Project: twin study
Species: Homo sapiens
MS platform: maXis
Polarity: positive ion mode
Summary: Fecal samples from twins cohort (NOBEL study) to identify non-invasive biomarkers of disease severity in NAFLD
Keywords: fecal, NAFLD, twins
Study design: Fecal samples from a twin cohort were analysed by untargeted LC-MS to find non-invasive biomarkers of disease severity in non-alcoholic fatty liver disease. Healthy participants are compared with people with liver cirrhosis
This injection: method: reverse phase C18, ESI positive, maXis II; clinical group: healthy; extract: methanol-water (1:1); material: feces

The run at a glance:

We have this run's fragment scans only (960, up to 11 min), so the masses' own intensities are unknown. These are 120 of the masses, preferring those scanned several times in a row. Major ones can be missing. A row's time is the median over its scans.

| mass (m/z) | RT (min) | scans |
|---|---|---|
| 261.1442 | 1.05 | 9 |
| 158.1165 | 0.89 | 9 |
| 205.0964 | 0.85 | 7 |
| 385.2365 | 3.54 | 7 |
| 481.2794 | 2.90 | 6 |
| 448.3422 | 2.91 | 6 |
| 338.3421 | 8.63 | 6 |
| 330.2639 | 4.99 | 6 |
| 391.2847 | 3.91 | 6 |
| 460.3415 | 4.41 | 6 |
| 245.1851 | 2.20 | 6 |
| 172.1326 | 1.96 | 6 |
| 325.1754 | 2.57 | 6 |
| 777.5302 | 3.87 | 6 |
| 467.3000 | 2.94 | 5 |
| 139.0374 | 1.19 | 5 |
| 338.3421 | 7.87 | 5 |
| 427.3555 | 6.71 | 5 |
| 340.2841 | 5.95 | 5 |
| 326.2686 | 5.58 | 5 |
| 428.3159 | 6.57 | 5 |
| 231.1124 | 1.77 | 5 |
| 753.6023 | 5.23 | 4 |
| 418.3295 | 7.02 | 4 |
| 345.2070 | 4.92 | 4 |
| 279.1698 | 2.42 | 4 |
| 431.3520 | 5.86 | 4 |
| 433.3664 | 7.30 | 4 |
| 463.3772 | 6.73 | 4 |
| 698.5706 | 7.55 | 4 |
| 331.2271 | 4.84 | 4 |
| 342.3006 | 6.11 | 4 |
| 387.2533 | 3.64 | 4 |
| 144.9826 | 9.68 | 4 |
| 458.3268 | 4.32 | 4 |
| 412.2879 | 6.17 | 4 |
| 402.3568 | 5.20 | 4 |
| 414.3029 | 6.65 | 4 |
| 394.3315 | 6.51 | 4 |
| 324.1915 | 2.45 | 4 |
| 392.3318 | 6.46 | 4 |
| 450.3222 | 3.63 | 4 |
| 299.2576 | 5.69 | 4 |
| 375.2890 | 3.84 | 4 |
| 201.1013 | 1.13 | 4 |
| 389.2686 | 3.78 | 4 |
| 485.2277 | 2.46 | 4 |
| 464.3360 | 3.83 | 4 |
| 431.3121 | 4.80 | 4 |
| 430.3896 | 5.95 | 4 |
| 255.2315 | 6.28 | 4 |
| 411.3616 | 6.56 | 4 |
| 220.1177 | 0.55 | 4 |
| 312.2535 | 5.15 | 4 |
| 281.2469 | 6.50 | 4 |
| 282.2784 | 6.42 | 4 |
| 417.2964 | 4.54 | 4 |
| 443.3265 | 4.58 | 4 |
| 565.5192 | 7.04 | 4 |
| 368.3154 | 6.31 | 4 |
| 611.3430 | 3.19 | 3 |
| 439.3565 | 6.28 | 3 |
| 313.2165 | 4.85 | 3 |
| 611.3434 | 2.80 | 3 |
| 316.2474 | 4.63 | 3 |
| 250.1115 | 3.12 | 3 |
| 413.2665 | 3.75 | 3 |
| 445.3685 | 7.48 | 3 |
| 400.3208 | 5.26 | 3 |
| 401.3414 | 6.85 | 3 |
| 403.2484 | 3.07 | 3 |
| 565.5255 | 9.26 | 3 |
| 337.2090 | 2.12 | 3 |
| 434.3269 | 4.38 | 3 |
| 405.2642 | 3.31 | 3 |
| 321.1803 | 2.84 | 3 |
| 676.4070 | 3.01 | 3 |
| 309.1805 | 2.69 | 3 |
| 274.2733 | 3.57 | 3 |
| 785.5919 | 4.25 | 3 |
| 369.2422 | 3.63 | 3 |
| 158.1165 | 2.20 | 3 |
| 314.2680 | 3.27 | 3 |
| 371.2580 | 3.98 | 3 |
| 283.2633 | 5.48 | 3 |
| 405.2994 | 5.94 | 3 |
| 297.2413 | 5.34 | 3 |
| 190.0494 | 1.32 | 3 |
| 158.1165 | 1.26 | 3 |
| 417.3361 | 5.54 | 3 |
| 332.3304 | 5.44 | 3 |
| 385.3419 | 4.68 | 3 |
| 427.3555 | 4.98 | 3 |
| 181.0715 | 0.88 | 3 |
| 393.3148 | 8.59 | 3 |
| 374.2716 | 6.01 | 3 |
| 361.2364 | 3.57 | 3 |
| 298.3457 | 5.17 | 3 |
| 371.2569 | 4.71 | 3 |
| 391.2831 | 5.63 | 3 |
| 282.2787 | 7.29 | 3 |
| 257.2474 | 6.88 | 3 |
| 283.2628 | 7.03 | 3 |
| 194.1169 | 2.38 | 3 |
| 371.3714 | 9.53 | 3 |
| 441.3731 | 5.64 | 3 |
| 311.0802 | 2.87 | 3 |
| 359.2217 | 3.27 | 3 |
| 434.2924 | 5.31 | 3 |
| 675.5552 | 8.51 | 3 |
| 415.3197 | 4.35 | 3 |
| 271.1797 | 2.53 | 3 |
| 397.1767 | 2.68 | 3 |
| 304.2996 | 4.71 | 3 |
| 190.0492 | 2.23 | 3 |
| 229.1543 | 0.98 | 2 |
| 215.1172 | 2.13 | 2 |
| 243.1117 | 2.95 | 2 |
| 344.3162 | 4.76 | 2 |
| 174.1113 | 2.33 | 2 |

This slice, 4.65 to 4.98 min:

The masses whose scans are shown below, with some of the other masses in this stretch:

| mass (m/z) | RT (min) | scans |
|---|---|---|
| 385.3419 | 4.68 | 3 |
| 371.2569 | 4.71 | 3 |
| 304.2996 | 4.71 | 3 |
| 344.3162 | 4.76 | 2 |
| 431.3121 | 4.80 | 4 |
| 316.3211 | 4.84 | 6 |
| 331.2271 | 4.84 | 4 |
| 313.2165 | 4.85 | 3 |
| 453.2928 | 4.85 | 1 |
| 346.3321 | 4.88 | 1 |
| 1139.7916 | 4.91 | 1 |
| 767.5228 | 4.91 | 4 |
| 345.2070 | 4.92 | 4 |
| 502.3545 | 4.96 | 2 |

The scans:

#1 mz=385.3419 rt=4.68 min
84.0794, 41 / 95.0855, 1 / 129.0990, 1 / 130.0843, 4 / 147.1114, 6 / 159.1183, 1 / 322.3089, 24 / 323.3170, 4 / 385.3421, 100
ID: C22H45N2O3+; most likely C22H44N2O3 as [M+H]+. No structure assigned. Likely class: Carboxylic acids and derivatives.
Peak formulas, by exact mass: 84.0794 = C5H10N+; 147.1114 = C6H15N2O2+; 322.3089 = C21H40NO+ (CH5NO2 lost); 385.3421 = C22H45N2O3+ precursor
Ranked candidates for C22H44N2O3 [M+H]+: 2-amino-6-(hexadecanoylamino)hexanoic acid, CCCCCCCCCCCCCCCC(=O)NCCCCC(N)C(=O)O 0.18; Lys-C16:0, CCCCCCCCCCCCCCCC(=O)NC(CCCCN)C(=O)O 0.12; not listed 0.70

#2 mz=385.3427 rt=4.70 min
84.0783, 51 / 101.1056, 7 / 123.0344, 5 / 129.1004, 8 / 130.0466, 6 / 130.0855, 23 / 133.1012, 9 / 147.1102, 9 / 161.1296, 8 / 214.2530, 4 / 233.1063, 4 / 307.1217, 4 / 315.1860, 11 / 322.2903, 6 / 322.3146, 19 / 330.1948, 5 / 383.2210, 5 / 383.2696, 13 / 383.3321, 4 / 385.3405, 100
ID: Best ion formula, uncertain: C22H45N2O3+.

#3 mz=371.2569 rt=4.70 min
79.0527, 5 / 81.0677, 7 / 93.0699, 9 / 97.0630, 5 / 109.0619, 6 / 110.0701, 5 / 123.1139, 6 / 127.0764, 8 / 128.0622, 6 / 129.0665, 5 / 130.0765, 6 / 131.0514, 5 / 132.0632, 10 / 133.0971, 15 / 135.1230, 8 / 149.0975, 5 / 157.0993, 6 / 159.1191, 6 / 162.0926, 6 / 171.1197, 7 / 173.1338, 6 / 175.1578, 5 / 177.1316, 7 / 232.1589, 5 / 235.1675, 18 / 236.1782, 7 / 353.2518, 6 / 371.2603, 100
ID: Small ions: 110.0701 C5H8N3+, 93.0699 C7H9+. Formula: undetermined. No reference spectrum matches.

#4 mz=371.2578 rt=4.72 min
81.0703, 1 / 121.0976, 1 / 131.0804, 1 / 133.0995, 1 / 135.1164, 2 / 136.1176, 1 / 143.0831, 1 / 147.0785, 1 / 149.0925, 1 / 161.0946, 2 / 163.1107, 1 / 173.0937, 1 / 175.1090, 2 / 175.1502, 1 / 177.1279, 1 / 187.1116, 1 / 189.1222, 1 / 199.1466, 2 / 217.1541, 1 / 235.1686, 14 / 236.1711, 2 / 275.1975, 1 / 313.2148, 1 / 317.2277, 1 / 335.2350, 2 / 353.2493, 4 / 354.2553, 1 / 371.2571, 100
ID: Likely 3-oxochola-4,6-dien-24-oate, CC(CCC(=O)O)C1CCC2C3C=CC4=CC(=O)CCC4(C)C3CCC12C (C24H34O3, [M+H]+). Likely class: Steroids and steroid derivatives.
Peak formulas, by exact mass: 81.0703 = C6H9+; 133.0995 = C10H13+; 135.1164 = C10H15+; 147.0785 = C10H11O+; 161.0946 = C11H13O+; 163.1107 = C11H15O+; 187.1116 = C13H15O+; 199.1466 = C15H19+; 235.1686 = C15H23O2+; 275.1975 = C18H27O2+ (C6H8O lost); 313.2148 = C21H29O2+ (C3H6O lost); 335.2350 = C24H31O+ (2 H2O lost); 371.2571 = C24H35O3+ precursor
Ranked candidates for C24H34O3 [M+H]+: 3-oxochola-4,6-dien-24-oate, CC(CCC(=O)O)C1CCC2C3C=CC4=CC(=O)CCC4(C)C3CCC12C 0.81; C=CCC1CC2=CC(=O)CCC2(C)C2CCC3(C)C(CC(=O)O)CCC3C12 0.03; not listed 0.16

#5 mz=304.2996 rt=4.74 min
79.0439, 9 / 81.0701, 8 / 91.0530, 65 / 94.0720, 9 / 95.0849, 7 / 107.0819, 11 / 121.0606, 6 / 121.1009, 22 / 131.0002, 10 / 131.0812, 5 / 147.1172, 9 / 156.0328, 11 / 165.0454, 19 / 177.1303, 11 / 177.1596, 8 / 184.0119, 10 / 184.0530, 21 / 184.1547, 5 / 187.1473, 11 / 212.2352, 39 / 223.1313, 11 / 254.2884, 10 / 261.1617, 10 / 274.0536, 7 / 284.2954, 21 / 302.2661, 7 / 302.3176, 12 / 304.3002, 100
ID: [M]+ of C21H38N; a weak lead is Benzododecinium, CCCCCCCCCCCC[N+](C)(C)Cc1ccccc1 or something close to it.

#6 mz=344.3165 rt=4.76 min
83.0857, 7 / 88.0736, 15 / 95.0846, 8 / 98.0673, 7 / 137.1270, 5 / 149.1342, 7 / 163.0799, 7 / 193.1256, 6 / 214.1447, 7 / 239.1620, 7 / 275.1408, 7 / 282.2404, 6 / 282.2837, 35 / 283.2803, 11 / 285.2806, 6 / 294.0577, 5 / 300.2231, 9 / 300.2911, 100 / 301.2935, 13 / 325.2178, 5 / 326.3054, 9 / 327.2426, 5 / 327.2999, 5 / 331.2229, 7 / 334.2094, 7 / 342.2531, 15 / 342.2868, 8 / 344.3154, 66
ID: Best ion formula, uncertain: C20H42NO3+.

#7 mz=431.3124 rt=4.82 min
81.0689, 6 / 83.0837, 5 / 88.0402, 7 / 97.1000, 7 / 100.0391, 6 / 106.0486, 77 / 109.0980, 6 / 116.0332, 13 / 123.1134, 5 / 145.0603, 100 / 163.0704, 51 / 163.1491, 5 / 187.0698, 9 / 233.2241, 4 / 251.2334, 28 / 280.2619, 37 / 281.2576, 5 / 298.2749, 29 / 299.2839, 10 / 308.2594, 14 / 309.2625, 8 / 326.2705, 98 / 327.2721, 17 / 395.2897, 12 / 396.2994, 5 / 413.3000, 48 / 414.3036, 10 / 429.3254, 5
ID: C22H43N2O6+; most likely C22H42N2O6 as [M+H]+. No structure assigned.
Peak formulas, by exact mass: 81.0689 = C6H9+; 97.1000 = C7H13+; 100.0391 = C4H6NO2+; 106.0486 = C3H8NO3+; 116.0332 = C4H6NO3+; 145.0603 = C5H9N2O3+; 163.0704 = C5H11N2O4+; 187.0698 = C7H11N2O4+; 233.2241 = C17H29+; 280.2619 = C18H34NO+; 281.2576 = C17H33N2O+; 395.2897 = C22H39N2O4+ (2 H2O lost); 413.3000 = C22H41N2O5+ (H2O lost)
Ranked candidates for C22H42N2O6 [M+H]+: N-3-hydroxy-13-methyl-hexadecanoyl glycyl-serine, CC(C)CCCCCCCCCCCC(O)CC(=O)NCC(=O)NC(CO)C(=O)O 0.46; CCCCCCCCCCCCCCC(O)CC(=O)NCC(=O)NC(CO)C(=O)O (in silico) 0.04; not listed 0.50

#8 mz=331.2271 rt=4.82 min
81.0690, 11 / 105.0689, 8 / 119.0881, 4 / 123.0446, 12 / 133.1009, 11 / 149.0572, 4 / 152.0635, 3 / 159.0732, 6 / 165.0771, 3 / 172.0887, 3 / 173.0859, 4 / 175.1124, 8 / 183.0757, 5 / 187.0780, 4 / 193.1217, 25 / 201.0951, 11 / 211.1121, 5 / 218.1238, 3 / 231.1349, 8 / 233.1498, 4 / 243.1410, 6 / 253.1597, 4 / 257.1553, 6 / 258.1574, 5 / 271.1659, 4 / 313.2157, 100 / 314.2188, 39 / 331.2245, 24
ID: Best ion formula, uncertain: C21H31O3+. This scan alone may not settle the call.
Peak formulas, by exact mass: 81.0690 = C6H9+; 105.0689 = C8H9+; 133.1009 = C10H13+; 193.1217 = C12H17O2+; 313.2157 = C21H29O2+ (H2O lost); 331.2245 = C21H31O3+ precursor
Ranked candidates for C21H30O3 [M+H]+: 8-Hydroxy-delta-9-THC, CCCCCc1cc(O)c2c(c1)OC(C)(C)C1CC(O)C(C)=CC21 0.12; CCCCCc1cc(O)c2c(c1)OC(C)(C)C1CC=C(C)C(O)C21 0.05; 11-Hydroxy-THC, CCCCCc1cc(O)c2c(c1)OC(C)(C)C1CCC(CO)=CC21 0.03; not listed 0.80

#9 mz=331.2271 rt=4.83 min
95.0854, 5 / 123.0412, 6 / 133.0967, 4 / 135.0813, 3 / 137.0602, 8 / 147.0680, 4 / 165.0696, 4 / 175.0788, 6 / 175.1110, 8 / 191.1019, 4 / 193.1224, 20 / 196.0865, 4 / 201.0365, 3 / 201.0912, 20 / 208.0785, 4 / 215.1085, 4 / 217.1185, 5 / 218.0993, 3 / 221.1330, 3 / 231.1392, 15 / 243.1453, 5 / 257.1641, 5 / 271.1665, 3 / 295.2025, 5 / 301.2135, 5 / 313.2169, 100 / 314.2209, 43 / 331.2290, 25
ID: C21H31O3+; most likely C21H30O3 as [M+H]+. No structure assigned.

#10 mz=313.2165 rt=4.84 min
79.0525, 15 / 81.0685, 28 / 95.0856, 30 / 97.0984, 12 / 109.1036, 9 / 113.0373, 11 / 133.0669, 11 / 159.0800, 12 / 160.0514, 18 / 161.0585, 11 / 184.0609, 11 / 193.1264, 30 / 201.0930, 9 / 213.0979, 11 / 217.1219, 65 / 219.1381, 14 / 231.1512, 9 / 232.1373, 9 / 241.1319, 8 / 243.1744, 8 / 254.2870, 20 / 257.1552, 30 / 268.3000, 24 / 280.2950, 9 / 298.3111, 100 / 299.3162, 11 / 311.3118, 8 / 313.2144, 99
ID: Best ion formula, uncertain: C21H29O2+. This scan alone may not settle the call.

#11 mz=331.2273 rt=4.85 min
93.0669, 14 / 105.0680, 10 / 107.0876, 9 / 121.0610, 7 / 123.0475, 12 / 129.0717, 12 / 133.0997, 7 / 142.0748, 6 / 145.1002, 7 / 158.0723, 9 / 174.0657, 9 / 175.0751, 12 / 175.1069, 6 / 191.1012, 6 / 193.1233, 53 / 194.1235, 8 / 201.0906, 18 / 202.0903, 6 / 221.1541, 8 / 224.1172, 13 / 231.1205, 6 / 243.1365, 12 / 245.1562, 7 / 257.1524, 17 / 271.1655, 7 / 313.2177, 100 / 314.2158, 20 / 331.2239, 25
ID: Best ion formula, uncertain: C21H31O3+.

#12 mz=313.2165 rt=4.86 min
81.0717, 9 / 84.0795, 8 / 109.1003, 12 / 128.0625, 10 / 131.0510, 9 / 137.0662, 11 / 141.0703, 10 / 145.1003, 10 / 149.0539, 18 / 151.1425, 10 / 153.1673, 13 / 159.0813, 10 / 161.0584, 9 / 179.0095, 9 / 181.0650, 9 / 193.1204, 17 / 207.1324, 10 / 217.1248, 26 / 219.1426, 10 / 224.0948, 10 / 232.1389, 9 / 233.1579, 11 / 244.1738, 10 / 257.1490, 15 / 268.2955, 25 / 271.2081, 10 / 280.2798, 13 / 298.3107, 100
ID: Best ion formula, uncertain: C21H29O2+. This scan alone may not settle the call. Some main peaks are unassigned, so the spectrum may be mixed.

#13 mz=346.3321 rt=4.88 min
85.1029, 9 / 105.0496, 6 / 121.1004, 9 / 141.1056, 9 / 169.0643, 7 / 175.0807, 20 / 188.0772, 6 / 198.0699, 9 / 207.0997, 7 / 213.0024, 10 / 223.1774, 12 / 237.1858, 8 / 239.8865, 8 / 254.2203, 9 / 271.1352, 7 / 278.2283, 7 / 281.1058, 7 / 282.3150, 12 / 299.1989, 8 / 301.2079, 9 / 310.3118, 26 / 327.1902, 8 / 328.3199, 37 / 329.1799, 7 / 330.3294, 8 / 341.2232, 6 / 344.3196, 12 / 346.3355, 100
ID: Neutral losses: H2O to 328.3199, CH2O2 + H2O to 282.3150. Small ions: 121.1004 C9H13+. Formula: undetermined. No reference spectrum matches.

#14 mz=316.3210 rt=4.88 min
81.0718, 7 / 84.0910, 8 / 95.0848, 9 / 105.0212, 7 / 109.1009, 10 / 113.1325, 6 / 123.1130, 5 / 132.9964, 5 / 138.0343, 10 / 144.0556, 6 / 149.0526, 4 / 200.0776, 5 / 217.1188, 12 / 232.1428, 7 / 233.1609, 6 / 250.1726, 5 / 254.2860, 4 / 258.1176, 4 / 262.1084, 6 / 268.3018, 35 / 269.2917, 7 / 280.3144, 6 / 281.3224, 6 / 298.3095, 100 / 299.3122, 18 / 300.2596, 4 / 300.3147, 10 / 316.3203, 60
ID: C19H42NO2+; most likely C19H41NO2 as [M+H]+. No structure assigned.
Peak formulas, by exact mass: 95.0848 = C7H11+; 109.1009 = C8H13+; 113.1325 = C8H17+; 298.3095 = C19H40NO+ (H2O lost); 316.3203 = C19H42NO2+ precursor

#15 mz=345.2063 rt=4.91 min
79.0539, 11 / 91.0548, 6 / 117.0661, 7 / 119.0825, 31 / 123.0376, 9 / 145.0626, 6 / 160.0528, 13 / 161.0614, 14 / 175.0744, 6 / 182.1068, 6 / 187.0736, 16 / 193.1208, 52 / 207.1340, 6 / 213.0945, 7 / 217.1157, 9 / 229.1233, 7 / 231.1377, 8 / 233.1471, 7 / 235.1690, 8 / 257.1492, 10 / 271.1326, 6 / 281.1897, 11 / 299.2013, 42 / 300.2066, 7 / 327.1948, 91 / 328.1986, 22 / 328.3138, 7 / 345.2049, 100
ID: [M+H]+ of C21H28O4; best candidate, uncertain: 11-Nor-9-carboxy-.DELTA.9-THC, CCCCCc1cc(O)c2c(c1)OC(C)(C)C1CCC(C(=O)O)=CC21. This scan alone may not settle the call.
Peak formulas, by exact mass: 79.0539 = C6H7+; 175.0744 = C11H11O2+; 187.0736 = C12H11O2+; 193.1208 = C12H17O2+; 231.1377 = C15H19O2+; 235.1690 = C15H23O2+; 271.1326 = C17H19O3+ (C4H10O lost); 281.1897 = C20H25O+ (CH2O2 + H2O lost); 327.1948 = C21H27O3+ (H2O lost); 345.2049 = C21H29O4+ precursor
Ranked candidates for C21H28O4 [M+H]+: 11-Nor-9-carboxy-.DELTA.9-THC, CCCCCc1cc(O)c2c(c1)OC(C)(C)C1CCC(C(=O)O)=CC21 0.52; not listed 0.48

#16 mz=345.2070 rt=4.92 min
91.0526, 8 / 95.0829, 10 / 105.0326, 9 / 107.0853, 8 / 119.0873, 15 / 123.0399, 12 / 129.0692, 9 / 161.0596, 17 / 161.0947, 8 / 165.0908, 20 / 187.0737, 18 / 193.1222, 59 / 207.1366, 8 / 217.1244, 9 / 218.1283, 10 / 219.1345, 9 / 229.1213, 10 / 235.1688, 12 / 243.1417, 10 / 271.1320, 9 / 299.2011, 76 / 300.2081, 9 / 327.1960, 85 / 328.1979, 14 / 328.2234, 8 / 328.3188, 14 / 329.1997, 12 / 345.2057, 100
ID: Composition C21H29O4+; not identified further. This scan alone may not settle the call.

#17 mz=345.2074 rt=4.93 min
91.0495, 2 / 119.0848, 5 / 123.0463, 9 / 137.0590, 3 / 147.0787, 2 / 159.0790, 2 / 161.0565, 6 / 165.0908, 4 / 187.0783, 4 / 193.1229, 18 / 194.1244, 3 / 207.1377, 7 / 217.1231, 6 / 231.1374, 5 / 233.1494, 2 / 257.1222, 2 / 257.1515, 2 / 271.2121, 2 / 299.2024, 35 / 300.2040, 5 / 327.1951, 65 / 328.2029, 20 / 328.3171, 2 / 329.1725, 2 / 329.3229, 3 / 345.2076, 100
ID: Neutral losses: H2O to 327.1951. Small ions: 165.0908 C10H13O2+, 119.0848 C9H11+. Formula: undetermined. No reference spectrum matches.

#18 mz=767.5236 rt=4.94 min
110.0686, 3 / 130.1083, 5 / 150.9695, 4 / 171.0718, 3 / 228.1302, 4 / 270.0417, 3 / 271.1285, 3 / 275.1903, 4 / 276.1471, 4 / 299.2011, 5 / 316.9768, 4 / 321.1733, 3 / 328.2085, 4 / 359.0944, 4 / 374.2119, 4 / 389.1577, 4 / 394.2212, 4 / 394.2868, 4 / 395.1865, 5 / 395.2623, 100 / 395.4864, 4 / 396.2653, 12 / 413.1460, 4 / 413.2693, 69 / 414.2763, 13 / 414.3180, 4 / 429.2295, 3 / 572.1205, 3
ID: Best ion formula, uncertain: C48H72NaO6+. This scan alone may not settle the call. Some main peaks are unassigned, so the spectrum may be mixed.

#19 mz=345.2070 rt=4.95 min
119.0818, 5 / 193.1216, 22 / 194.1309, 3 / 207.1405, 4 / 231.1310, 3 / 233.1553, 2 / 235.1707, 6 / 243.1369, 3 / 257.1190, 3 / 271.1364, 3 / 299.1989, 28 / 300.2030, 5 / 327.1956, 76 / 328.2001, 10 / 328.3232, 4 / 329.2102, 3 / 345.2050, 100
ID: Composition C21H29O4+; not identified further. This scan alone may not settle the call.

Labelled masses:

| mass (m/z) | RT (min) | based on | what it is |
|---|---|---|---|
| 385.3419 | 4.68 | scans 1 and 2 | probably C22H44N2O3 [M+H]+ |
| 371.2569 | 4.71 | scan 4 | likely 3-oxochola-4,6-dien-24-oate, C24H34O3 [M+H]+ |
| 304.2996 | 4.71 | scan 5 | tentatively Benzododecinium or an isomer, C21H38N [M]+, usually a lab contaminant |
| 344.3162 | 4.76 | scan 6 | tentatively C20H42NO3+ |
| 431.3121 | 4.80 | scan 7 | probably C22H42N2O6 [M+H]+ |
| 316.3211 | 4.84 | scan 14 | probably C19H41NO2 [M+H]+ |
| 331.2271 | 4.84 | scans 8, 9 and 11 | probably C21H30O3 [M+H]+ |
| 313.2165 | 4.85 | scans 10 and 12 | tentatively C21H29O2+ |
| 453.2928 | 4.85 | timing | probably [M+Na]+ of the molecule that gives 431.3121 (C22H42N2O6) |
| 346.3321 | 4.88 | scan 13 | unknown |
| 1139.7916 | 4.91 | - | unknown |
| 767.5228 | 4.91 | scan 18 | tentatively C48H72NaO6+ (the spectrum may be mixed) |
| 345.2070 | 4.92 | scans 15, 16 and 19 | tentatively 11-Nor-9-carboxy-.DELTA.9-THC, C21H28O4 [M+H]+ |
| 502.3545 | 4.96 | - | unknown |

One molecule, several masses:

- At 4.80 min, 2 masses probably come from one molecule, C22H42N2O6: 431.3121 [M+H]+ and 453.2928 [M+Na]+.